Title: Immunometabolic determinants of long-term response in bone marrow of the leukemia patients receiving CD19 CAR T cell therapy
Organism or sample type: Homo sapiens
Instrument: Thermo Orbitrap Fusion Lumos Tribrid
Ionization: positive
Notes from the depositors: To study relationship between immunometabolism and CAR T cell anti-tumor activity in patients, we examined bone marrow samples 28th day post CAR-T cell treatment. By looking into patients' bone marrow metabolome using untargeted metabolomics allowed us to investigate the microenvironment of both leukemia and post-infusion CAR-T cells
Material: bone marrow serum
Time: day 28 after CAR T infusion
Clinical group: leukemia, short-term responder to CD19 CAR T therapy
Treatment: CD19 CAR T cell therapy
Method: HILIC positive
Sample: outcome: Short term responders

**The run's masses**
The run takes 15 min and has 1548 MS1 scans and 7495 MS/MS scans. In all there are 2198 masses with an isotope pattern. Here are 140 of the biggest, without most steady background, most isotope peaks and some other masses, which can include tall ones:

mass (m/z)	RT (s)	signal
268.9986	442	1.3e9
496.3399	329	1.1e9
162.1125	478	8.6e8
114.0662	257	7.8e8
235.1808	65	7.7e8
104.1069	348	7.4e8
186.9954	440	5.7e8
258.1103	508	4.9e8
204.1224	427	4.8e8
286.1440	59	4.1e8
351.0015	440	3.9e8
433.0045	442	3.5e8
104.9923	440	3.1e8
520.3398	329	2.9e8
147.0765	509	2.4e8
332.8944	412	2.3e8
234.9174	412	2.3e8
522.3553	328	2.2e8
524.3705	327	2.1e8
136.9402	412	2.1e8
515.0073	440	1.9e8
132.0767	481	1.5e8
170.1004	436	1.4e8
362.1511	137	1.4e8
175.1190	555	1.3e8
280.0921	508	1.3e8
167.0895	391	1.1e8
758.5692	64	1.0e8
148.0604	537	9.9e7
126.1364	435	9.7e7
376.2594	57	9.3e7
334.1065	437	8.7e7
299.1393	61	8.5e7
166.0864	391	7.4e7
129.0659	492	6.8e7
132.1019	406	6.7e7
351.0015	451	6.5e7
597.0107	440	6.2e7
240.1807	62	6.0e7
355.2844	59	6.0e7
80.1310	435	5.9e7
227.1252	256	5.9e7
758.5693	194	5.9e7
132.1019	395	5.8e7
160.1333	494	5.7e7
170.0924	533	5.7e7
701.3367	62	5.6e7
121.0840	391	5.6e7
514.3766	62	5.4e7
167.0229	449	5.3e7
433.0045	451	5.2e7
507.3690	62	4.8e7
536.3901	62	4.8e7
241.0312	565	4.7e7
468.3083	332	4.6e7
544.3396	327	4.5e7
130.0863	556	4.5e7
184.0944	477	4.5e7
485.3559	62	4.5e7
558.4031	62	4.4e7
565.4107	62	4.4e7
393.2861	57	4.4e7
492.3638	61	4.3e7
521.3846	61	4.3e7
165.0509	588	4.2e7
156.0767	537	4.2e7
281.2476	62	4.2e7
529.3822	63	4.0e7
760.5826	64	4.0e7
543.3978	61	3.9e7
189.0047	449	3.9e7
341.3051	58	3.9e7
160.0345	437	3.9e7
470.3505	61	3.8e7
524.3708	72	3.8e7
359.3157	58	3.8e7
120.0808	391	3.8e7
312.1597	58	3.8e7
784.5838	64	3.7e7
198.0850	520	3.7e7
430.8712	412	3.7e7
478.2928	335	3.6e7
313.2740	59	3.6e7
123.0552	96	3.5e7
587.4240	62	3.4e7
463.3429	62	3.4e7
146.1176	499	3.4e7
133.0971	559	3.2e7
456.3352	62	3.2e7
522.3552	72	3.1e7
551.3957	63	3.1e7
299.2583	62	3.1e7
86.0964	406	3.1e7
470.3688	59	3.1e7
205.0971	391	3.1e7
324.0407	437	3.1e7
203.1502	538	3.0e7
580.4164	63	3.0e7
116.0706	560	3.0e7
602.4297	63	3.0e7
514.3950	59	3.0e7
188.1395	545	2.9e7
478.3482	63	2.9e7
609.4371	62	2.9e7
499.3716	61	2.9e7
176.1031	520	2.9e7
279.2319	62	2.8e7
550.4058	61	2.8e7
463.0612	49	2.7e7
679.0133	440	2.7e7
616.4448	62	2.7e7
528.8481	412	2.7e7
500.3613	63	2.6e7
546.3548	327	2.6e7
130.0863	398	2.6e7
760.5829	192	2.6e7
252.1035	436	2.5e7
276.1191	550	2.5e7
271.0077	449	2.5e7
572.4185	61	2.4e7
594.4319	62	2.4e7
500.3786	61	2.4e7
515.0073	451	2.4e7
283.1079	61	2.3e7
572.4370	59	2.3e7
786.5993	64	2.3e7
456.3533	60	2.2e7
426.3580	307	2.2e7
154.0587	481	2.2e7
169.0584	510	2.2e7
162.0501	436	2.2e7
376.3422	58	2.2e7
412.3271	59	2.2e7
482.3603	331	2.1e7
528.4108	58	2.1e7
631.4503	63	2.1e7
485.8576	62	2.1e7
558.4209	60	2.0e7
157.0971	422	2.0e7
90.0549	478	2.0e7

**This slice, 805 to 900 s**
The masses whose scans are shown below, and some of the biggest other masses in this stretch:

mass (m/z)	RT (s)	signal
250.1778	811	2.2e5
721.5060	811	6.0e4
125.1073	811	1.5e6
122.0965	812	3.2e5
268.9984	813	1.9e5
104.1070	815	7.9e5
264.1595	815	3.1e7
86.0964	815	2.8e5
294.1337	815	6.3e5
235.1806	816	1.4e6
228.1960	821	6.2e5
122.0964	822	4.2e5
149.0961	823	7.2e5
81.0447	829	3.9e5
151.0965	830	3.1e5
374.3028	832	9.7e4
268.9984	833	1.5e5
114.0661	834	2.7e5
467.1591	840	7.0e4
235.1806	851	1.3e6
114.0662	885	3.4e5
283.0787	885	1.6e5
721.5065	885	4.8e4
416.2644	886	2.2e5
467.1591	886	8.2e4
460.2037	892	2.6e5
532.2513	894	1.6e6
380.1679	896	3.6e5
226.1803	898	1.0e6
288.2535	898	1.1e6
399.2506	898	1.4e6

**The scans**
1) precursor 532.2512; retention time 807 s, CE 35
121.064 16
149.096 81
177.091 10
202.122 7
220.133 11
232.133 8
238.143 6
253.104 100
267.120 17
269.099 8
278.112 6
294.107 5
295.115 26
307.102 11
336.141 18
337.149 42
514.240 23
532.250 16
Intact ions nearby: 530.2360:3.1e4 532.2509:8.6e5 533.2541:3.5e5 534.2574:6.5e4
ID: Tentative formulas, best first: C26H39NNaO9+, score 0.76. Top candidate: [M+Na]+ of C26H39NO9. If C26H39NNaO9+: fragments: 514.240 C26H37NNaO8+, 337.149 C14H25O9+, 336.141 C15H23NNaO6+, 307.102 C12H19O9+, 295.115 C13H20NaO6+, 269.099 C11H18NaO6+, 267.120 C12H20NaO5+, 253.104 C11H18NaO5+, 238.143 C13H20NO3+, 232.133 C14H18NO2+, 220.133 C13H18NO2+, 202.122 C13H16NO+, 177.091 C11H13O2+, 149.096 C10H13O+, 121.064 C8H9O+. Mass differences fit H2O to 514.240.

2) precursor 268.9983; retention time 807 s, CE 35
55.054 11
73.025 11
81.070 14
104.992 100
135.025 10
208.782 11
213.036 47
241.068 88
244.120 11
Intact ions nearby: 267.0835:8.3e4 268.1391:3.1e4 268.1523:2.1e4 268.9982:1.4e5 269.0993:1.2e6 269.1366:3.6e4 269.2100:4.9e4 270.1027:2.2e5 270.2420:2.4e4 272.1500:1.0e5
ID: Small ions: 55.054 C4H7+. The spectrum may be mixed.

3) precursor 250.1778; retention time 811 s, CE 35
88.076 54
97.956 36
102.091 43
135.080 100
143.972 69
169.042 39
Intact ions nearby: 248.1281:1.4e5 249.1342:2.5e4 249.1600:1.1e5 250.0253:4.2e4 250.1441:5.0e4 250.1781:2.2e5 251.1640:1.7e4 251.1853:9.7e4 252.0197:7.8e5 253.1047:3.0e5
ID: The ion is C13H25NNaO2+. Another ion of the same compound would help confirm this. Estimated probability 0.98.
Fragment ions: 135.080 C9H11O+; 102.091 C5H12NO+ (loss of C8H13NaO); 88.076 C4H10NO+ (loss of C9H15NaO)

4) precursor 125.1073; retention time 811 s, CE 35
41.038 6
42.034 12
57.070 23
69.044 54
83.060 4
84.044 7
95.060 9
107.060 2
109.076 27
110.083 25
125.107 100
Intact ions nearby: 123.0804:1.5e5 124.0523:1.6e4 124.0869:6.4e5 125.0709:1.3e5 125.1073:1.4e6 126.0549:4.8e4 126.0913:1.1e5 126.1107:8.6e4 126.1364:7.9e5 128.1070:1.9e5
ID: The ion is C7H13N2+. Estimated probability 1.00.
Fragment ions: 125.107 C7H13N2+ precursor; 109.076 C6H9N2+ (loss of CH4); 95.060 C5H7N2+ (loss of C2H6); 83.060 C4H7N2+ (loss of C3H6); 69.044 C3H5N2+ (loss of C4H8); 57.070 C4H9+ (loss of C3H4N2); 42.034 C2H4N+ (loss of C5H9N); 41.038 C3H5+ (loss of C4H8N2)

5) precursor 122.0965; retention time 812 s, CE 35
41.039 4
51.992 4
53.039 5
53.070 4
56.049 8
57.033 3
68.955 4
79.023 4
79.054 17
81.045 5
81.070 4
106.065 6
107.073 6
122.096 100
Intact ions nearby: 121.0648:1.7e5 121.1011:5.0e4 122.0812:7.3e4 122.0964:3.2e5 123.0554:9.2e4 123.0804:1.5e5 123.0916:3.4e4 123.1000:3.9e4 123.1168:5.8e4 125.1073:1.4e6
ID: C8H12N+; most likely C8H11N as [M+H]+. No structure assigned. Estimated probability 0.94. Likely class: Pyridines and derivatives.
Ranked candidates for C8H11N [M+H]+: 2,4,6-Trimethylpyridine, Cc1cc(C)nc(C)c1 41%; 2,3,6-trimethylpyridine, Cc1ccc(C)c(C)n1 11%; something else 48%
Fragment ions: 122.096 C8H12N+ precursor; 107.073 C7H9N+•; 106.065 C7H8N+ (loss of CH4); 81.070 C6H9+ (loss of C2H3N); 79.054 C6H7+ (loss of C2H5N); 56.049 C3H6N+ (loss of C5H6); 53.039 C4H5+ (loss of C4H7N); 41.039 C3H5+ (loss of C5H7N)

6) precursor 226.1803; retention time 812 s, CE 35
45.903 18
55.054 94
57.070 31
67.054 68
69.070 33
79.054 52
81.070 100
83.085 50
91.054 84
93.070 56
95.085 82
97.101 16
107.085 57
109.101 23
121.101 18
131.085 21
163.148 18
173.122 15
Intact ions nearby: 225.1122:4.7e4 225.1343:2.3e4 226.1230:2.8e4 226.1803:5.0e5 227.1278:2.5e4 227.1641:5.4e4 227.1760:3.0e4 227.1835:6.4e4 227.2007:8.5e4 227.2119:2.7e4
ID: The ion is C13H24NO2+. Estimated probability 1.00.
Fragment ions: 163.148 C12H19+ (loss of CH5NO2); 131.085 C10H11+; 121.101 C9H13+ (loss of C4H11NO2); 109.101 C8H13+ (loss of C5H11NO2); 107.085 C8H11+ (loss of C5H13NO2); 97.101 C7H13+ (loss of C6H11NO2); 95.085 C7H11+ (loss of C6H13NO2); 93.070 C7H9+ (loss of C6H15NO2); 91.054 C7H7+; 83.085 C6H11+ (loss of C7H13NO2); 81.070 C6H9+ (loss of C7H15NO2); 79.054 C6H7+ (loss of C7H17NO2); 69.070 C5H9+ (loss of C8H15NO2); 67.054 C5H7+ (loss of C8H17NO2); 57.070 C4H9+ (loss of C9H15NO2); 55.054 C4H7+ (loss of C9H17NO2)

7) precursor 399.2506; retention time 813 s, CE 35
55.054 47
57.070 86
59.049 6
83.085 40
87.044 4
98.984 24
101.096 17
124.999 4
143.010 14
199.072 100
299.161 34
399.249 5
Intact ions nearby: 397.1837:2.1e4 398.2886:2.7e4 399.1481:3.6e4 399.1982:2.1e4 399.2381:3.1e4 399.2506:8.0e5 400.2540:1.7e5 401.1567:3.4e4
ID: Tri(butoxyethyl)phosphate, CCCCOCCOP(=O)(OCCOCCCC)OCCOCCCC or a close isomer (C18H39O7P, [M+H]+). Estimated probability 0.96.
Ranked candidates for C18H39O7P [M+H]+: Tri(butoxyethyl)phosphate, CCCCOCCOP(=O)(OCCOCCCC)OCCOCCCC 48%; something else 52%
Fragment ions: 399.249 C18H40O7P+ precursor; 299.161 C12H28O6P+ (loss of C6H12O); 199.072 C6H16O5P+; 143.010 C2H8O5P+; 124.999 C2H6O4P+; 101.096 C6H13O+; 98.984 H4O4P+; 87.044 C4H7O2+; 83.085 C6H11+; 59.049 C3H7O+; 57.070 C4H9+; 55.054 C4H7+

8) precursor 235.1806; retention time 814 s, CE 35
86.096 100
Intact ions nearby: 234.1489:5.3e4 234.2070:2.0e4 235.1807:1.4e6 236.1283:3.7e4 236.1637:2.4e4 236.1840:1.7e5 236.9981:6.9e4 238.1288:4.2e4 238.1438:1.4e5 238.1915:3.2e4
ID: C14H23N2O+; most likely C14H22N2O as [M+H]+. No structure assigned. Estimated probability 0.99.
Fragment ions: 86.096 C5H12N+ (loss of C9H11NO)

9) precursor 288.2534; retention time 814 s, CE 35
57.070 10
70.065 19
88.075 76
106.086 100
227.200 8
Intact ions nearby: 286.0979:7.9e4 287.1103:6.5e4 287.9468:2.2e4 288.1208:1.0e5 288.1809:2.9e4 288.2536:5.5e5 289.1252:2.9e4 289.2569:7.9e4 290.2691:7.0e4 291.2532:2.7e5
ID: Putatively Lauryl diethanolamide (C16H33NO3, [M+H]+): CCCCCCCCCCCC(=O)N(CCO)CCO Chain isomers are possible.
Fragment ions: 227.200 C14H27O2+ (loss of C2H7NO); 106.086 C4H12NO2+ (loss of C12H22O); 88.075 C4H10NO+; 70.065 C4H8N+; 57.070 C4H9+

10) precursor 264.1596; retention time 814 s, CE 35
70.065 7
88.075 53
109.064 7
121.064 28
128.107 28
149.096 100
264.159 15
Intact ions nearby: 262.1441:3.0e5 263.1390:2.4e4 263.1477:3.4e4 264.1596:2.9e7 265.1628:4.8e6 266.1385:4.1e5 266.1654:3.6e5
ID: The ion is C15H22NO3+. Estimated probability 1.00.
Fragment ions: 264.159 C15H22NO3+ precursor; 149.096 C10H13O+ (loss of C5H9NO2); 128.107 C7H14NO+ (loss of C8H8O2); 121.064 C8H9O+ (loss of C7H13NO2); 109.064 C7H9O+ (loss of C8H13NO2); 88.075 C4H10NO+ (loss of C11H12O2); 70.065 C4H8N+ (loss of C11H14O3)

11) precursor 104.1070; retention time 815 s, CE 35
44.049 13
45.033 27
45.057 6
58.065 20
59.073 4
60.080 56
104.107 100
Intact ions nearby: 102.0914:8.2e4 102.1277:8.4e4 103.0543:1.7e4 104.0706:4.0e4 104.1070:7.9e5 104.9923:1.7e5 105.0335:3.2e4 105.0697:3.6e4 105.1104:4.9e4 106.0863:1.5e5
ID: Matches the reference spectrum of Choline. Formula C5H14NO, ion [M]+, structure C[N+](C)(C)CCO.
Fragment ions: 104.107 C5H14NO+ precursor; 60.080 C3H10N+ protonated trimethylamine; 58.065 C3H8N+ dimethyliminium; 45.033 C2H5O+ (loss of C3H9N); 44.049 C2H6N+ (loss of C3H8O)

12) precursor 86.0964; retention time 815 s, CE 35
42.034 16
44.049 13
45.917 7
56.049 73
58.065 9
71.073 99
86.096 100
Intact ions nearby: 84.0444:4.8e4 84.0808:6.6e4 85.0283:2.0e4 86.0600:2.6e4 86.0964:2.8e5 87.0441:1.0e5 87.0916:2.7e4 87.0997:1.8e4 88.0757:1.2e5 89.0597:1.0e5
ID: The ion is C5H12N+. Possibly formed in the source. Estimated probability 1.00.
Fragment ions: 86.096 C5H12N+ precursor; 58.065 C3H8N+ (loss of C2H4); 56.049 C3H6N+ (loss of C2H6); 44.049 C2H6N+ (loss of C3H6); 42.034 C2H4N+ (loss of C3H8)

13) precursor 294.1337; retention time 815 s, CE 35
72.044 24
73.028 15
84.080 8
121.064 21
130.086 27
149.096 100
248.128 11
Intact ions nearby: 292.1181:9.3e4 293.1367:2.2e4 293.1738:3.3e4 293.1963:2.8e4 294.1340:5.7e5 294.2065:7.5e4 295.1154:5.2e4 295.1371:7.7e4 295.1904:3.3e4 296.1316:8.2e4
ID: C15H20NO5+; most likely C15H19NO5 as [M+H]+. No structure assigned. Estimated probability 0.97.
Fragment ions: 248.128 C14H18NO3+ (loss of CH2O2); 149.096 C10H13O+ (loss of C5H7NO4); 130.086 C6H12NO2+ (loss of C9H8O3); 121.064 C8H9O+ (loss of C7H11NO4); 84.080 C5H10N+; 73.028 C3H5O2+; 72.044 C3H6NO+

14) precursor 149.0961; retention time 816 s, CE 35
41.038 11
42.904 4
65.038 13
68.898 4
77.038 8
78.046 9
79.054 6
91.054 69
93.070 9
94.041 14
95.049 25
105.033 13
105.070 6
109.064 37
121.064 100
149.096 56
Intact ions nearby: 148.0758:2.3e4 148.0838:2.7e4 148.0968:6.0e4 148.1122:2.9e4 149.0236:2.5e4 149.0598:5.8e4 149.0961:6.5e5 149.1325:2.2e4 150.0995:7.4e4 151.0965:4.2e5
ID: The ion is C10H13O+. Estimated probability 1.00.
Fragment ions: 149.096 C10H13O+ precursor; 121.064 C8H9O+ (loss of C2H4); 109.064 C7H9O+ (loss of C3H4); 105.070 C8H9+ (loss of C2H4O); 105.033 C7H5O+ (loss of C3H8); 95.049 C6H7O+ (loss of C4H6); 94.041 C6H6O+•; 93.070 C7H9+ (loss of C3H4O); 91.054 C7H7+ (loss of C3H6O); 79.054 C6H7+ (loss of C4H6O); 77.038 C6H5+ (loss of C4H8O); 65.038 C5H5+ (loss of C5H8O); 41.038 C3H5+ (loss of C7H8O)

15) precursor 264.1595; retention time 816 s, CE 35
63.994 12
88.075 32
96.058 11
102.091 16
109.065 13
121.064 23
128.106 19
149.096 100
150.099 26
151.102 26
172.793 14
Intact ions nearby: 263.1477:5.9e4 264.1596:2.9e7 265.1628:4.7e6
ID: C15H22NO3+; most likely C15H21NO3 as [M+H]+. No structure assigned. Estimated probability 0.97.
Ranked candidates for C15H21NO3 [M+H]+: 2-(4-methoxyphenyl)-2-methyl-1-morpholin-4-ylpropan-1-one, COc1ccc(C(C)(C)C(=O)N2CCOCC2)cc1 6%; 1-(4-methoxyphenyl)-2-methyl-2-morpholin-4-ylpropan-1-one, COc1ccc(C(=O)C(C)(C)N2CCOCC2)cc1 4%; 2-(2-methoxyphenyl)-2-methyl-1-morpholin-4-ylpropan-1-one, COc1ccccc1C(C)(C)C(=O)N1CCOCC1 3%; something else 87%
Fragment ions: 149.096 C10H13O+ (loss of C5H9NO2); 128.106 C7H14NO+ (loss of C8H8O2); 121.064 C8H9O+ (loss of C7H13NO2); 109.065 C7H9O+ (loss of C8H13NO2); 102.091 C5H12NO+ (loss of C10H10O2); 88.075 C4H10NO+ (loss of C11H12O2); 63.994 C4O+•

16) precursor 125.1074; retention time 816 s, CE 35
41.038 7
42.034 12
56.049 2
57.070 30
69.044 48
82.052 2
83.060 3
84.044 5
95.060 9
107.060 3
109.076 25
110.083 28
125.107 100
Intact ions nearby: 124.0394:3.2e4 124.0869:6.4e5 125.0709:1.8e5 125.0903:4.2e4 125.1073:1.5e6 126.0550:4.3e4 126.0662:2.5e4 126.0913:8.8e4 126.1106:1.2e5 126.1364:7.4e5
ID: The ion is C7H13N2+. Estimated probability 1.00.
Fragment ions: 125.107 C7H13N2+ precursor; 109.076 C6H9N2+ (loss of CH4); 95.060 C5H7N2+ (loss of C2H6); 83.060 C4H7N2+ (loss of C3H6); 69.044 C3H5N2+ (loss of C4H8); 57.070 C4H9+ (loss of C3H4N2); 56.049 C3H6N+ (loss of C4H7N); 42.034 C2H4N+ (loss of C5H9N); 41.038 C3H5+ (loss of C4H8N2)

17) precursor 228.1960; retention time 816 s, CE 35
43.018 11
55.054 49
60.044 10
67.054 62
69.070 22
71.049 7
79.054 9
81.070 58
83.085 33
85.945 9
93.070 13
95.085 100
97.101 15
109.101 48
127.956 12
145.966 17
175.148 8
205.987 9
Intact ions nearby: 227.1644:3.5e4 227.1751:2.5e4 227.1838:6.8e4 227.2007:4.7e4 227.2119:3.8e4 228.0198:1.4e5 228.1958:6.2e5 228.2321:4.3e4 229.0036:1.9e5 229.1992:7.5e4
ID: The ion is C13H26NO2+. Estimated probability 1.00.
Ranked candidates for C13H25NO2 [M+H]+: 13-aminotridec-8-enoic acid, NCCCCC=CCCCCCCC(=O)O 17%; 12-oxotridecanamide, CC(=O)CCCCCCCCCCC(N)=O 17%; something else 66%
Fragment ions: 175.148 C13H19+ (loss of 2 H2O + NH3); 109.101 C8H13+ (loss of C5H13NO2); 97.101 C7H13+ (loss of C6H13NO2); 95.085 C7H11+ (loss of C6H15NO2); 93.070 C7H9+; 83.085 C6H11+ (loss of C7H15NO2); 81.070 C6H9+ (loss of C7H17NO2); 79.054 C6H7+; 71.049 C4H7O+ (loss of C9H19NO); 69.070 C5H9+ (loss of C8H17NO2); 67.054 C5H7+ (loss of C8H19NO2); 60.044 C2H6NO+ (loss of C11H20O); 55.054 C4H7+ (loss of C9H19NO2); 43.018 C2H3O+ (loss of C11H23NO)

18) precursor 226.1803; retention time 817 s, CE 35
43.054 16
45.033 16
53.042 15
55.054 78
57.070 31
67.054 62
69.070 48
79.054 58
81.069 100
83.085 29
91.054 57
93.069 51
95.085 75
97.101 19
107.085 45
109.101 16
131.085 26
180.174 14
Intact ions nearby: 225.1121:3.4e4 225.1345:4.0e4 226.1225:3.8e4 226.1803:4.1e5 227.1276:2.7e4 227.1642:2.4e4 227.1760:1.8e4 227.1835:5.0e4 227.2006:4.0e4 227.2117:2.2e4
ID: The ion is C13H24NO2+. Estimated probability 1.00.
Fragment ions: 180.174 C12H22N+ (loss of CH2O2); 131.085 C10H11+; 109.101 C8H13+ (loss of C5H11NO2); 107.085 C8H11+ (loss of C5H13NO2); 97.101 C7H13+ (loss of C6H11NO2); 95.085 C7H11+ (loss of C6H13NO2); 93.069 C7H9+ (loss of C6H15NO2); 91.054 C7H7+; 83.085 C6H11+ (loss of C7H13NO2); 81.069 C6H9+ (loss of C7H15NO2); 79.054 C6H7+ (loss of C7H17NO2); 69.070 C5H9+ (loss of C8H15NO2); 67.054 C5H7+ (loss of C8H17NO2); 57.070 C4H9+ (loss of C9H15NO2); 55.054 C4H7+ (loss of C9H17NO2); 45.033 C2H5O+ (loss of C11H19NO); 43.054 C3H7+ (loss of C10H17NO2)

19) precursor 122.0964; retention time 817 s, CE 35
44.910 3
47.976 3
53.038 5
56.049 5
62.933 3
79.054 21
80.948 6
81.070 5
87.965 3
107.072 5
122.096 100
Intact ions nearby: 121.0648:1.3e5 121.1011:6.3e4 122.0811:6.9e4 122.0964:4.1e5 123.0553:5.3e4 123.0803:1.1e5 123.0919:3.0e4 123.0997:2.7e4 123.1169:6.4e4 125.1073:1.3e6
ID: C8H12N+; most likely C8H11N as [M+H]+. No structure assigned. Estimated probability 0.94.
Ranked candidates for C8H11N [M+H]+: 2,4,6-Trimethylpyridine, Cc1cc(C)nc(C)c1 41%; 2,3,6-trimethylpyridine, Cc1ccc(C)c(C)n1 11%; something else 48%
Fragment ions: 122.096 C8H12N+ precursor; 107.072 C7H9N+•; 81.070 C6H9+ (loss of C2H3N); 79.054 C6H7+ (loss of C2H5N); 56.049 C3H6N+ (loss of C5H6); 53.038 C4H5+ (loss of C4H7N)

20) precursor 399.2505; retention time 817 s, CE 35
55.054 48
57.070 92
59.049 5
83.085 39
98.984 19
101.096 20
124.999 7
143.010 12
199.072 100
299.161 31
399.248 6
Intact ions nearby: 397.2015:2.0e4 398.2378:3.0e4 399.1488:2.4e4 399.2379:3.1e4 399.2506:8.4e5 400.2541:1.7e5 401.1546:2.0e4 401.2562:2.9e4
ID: Tri(butoxyethyl)phosphate, CCCCOCCOP(=O)(OCCOCCCC)OCCOCCCC or a close isomer (C18H39O7P, [M+H]+). Estimated probability 0.96.
Ranked candidates for C18H39O7P [M+H]+: Tri(butoxyethyl)phosphate, CCCCOCCOP(=O)(OCCOCCCC)OCCOCCCC 48%; something else 52%
Fragment ions: 399.248 C18H40O7P+ precursor; 299.161 C12H28O6P+ (loss of C6H12O); 199.072 C6H16O5P+; 143.010 C2H8O5P+; 124.999 C2H6O4P+; 101.096 C6H13O+; 98.984 H4O4P+; 83.085 C6H11+; 59.049 C3H7O+; 57.070 C4H9+; 55.054 C4H7+

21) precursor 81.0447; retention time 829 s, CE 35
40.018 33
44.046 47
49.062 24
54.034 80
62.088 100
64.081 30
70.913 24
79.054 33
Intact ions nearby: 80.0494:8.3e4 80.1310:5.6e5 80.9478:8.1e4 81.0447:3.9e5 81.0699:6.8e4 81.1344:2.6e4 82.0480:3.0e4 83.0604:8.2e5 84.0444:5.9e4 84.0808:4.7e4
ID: The ion is C4H5N2+. Much of the strong signal is not assigned to this ion.

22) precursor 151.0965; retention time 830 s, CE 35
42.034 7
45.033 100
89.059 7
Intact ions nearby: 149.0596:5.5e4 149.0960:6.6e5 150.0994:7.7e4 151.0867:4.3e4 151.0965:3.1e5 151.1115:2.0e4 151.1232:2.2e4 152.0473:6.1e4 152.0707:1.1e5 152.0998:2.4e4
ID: [M+H]+ of C6H14O4, probably Triethylene glycol, OCCOCCOCCO. Estimated probability 0.77.
Ranked candidates for C6H14O4 [M+H]+: Triethylene glycol, OCCOCCOCCO 77%; something else 23%
Fragment ions: 89.059 C4H9O2+ (loss of C2H6O2); 45.033 C2H5O+ (loss of C4H10O3)

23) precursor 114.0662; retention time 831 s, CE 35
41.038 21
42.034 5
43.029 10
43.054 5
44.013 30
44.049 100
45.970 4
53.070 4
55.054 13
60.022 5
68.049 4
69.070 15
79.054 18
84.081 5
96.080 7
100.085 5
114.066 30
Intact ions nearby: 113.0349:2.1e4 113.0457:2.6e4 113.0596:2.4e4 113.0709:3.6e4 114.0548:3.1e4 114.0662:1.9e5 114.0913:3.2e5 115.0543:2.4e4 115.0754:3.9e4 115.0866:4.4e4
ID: C4H8N3O+; most likely C4H7N3O as [M+H]+. No structure assigned. This scan alone may not settle the call. Estimated probability 0.92. The spectrum may be mixed.
Ranked candidates for C4H7N3O [M+H]+: Creatinine, CN1CC(=O)NC1=N 44%; something else 56%
Fragment ions: 114.066 C4H8N3O+ precursor; 44.049 C2H6N+ (loss of C2H2N2O); 44.013 CH2NO+ (loss of C3H6N2); 43.054 C3H7+ (loss of CHN3O); 42.034 C2H4N+ (loss of C2H4N2O); 41.038 C3H5+ (loss of CH3N3O)

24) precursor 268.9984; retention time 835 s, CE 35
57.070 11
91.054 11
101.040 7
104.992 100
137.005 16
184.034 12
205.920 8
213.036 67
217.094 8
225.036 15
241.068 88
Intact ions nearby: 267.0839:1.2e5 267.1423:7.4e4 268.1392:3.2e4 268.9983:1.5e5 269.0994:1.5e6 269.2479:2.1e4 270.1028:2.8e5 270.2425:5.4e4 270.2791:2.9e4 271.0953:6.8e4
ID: Small ions: 57.070 C4H9+. The spectrum may be mixed.

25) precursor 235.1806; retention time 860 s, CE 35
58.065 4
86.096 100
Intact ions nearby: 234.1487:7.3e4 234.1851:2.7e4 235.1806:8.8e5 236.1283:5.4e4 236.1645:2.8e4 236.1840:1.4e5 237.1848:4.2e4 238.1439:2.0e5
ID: C14H23N2O+; most likely C14H22N2O as [M+H]+. No structure assigned. Estimated probability 0.99.
Fragment ions: 86.096 C5H12N+ (loss of C9H11NO); 58.065 C3H8N+ (loss of C11H15NO)

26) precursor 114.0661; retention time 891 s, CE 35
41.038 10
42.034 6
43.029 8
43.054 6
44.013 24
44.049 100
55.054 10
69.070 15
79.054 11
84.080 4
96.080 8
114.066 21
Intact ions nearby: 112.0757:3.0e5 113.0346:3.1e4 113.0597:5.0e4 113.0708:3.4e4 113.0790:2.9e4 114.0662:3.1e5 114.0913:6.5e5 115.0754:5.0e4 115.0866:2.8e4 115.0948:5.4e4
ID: Tentatively Creatinine, CN1CC(=O)NC1=N or a related isomer (C4H7N3O, [M+H]+). Estimated probability 0.66. The spectrum may be mixed.
Ranked candidates for C4H7N3O [M+H]+: Creatinine, CN1CC(=O)NC1=N 33%; something else 67%
Fragment ions: 114.066 C4H8N3O+ precursor; 44.049 C2H6N+ (loss of C2H2N2O); 44.013 CH2NO+ (loss of C3H6N2); 43.054 C3H7+ (loss of CHN3O); 42.034 C2H4N+ (loss of C2H4N2O); 41.038 C3H5+ (loss of CH3N3O)

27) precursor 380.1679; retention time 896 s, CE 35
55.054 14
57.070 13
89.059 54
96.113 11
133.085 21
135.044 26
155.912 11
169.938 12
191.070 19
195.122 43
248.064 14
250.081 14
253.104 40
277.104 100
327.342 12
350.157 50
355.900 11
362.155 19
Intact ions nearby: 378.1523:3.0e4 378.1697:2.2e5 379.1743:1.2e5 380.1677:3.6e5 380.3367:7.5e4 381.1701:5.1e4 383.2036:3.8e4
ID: Tentative formulas, best first: C17H27NNaO7+, score 0.67; C12H31NO10P+, score 0.18. Top candidate: [M+Na]+ of C17H27NO7. If C17H27NNaO7+: assigned ions: 362.155 C17H25NNaO6+, 350.157 C16H25NNaO6+, 277.104 C13H18NaO5+, 253.104 C11H18NaO5+, 195.122 C8H19O5+, 191.070 C11H11O3+, 135.044 C8H7O2+, 133.085 C6H13O3+, 89.059 C4H9O2+, 57.070 C4H9+, 55.054 C4H7+. Mass differences fit H2O to 362.155, CH2O to 350.157.

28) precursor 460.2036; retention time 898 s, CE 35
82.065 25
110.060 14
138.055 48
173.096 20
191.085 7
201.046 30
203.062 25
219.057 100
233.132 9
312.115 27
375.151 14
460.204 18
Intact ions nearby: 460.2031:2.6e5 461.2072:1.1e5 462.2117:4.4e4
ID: Small ions: 138.055 C7H8NO2+, 110.060 C6H8NO+, 82.065 C5H8N+.

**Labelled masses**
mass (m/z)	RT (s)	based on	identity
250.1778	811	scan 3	probably C13H25NNaO2+
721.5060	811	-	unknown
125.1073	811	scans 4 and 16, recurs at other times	C7H13N2+ (perhaps background, or a peak's tail)
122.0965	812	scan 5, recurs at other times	probably C8H11N [M+H]+ (perhaps background, or a peak's tail)
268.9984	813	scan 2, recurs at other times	unknown (perhaps background, or a peak's tail)
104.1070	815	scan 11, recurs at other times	putatively Choline, C5H14NO [M]+ (perhaps background, or a peak's tail)
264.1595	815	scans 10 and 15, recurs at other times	probably C15H21NO3 [M+H]+ (perhaps background, or a peak's tail)
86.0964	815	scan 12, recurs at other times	C5H12N+ (perhaps background, or a peak's tail)
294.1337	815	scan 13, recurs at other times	probably C15H19NO5 [M+H]+ (perhaps background, or a peak's tail)
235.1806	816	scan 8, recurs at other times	probably C14H22N2O [M+H]+ (perhaps background, or a peak's tail)
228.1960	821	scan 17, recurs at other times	C13H26NO2+ (perhaps background, or a peak's tail)
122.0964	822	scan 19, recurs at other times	probably C8H11N [M+H]+ (perhaps background, or a peak's tail)
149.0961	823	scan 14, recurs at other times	C10H13O+ (perhaps background, or a peak's tail)
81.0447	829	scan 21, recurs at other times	probably C4H5N2+ (the spectrum may be mixed) (perhaps background, or a peak's tail)
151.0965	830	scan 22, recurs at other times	likely Triethylene glycol, C6H14O4 [M+H]+, usually a lab contaminant (perhaps background, or a peak's tail)
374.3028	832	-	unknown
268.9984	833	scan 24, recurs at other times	unknown (perhaps background, or a peak's tail)
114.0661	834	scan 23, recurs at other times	probably C4H7N3O [M+H]+ (the spectrum may be mixed) (perhaps background, or a peak's tail)
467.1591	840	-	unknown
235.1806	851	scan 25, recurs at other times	probably C14H22N2O [M+H]+ (perhaps background, or a peak's tail)
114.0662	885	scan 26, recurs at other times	tentatively Creatinine or an isomer, C4H7N3O [M+H]+ (the spectrum may be mixed) (perhaps background, or a peak's tail)
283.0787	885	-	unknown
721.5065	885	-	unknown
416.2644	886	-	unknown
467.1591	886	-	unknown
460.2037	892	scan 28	unknown
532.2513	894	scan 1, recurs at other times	unknown (perhaps background, or a peak's tail)
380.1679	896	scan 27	unknown
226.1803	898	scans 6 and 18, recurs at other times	C13H24NO2+ (perhaps background, or a peak's tail)
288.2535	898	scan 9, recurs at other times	putatively Lauryl diethanolamide or an isomer, C16H33NO3 [M+H]+, usually a lab contaminant (perhaps background, or a peak's tail)
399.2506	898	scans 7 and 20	Tri(butoxyethyl)phosphate or an isomer, C18H39O7P [M+H]+, usually a lab contaminant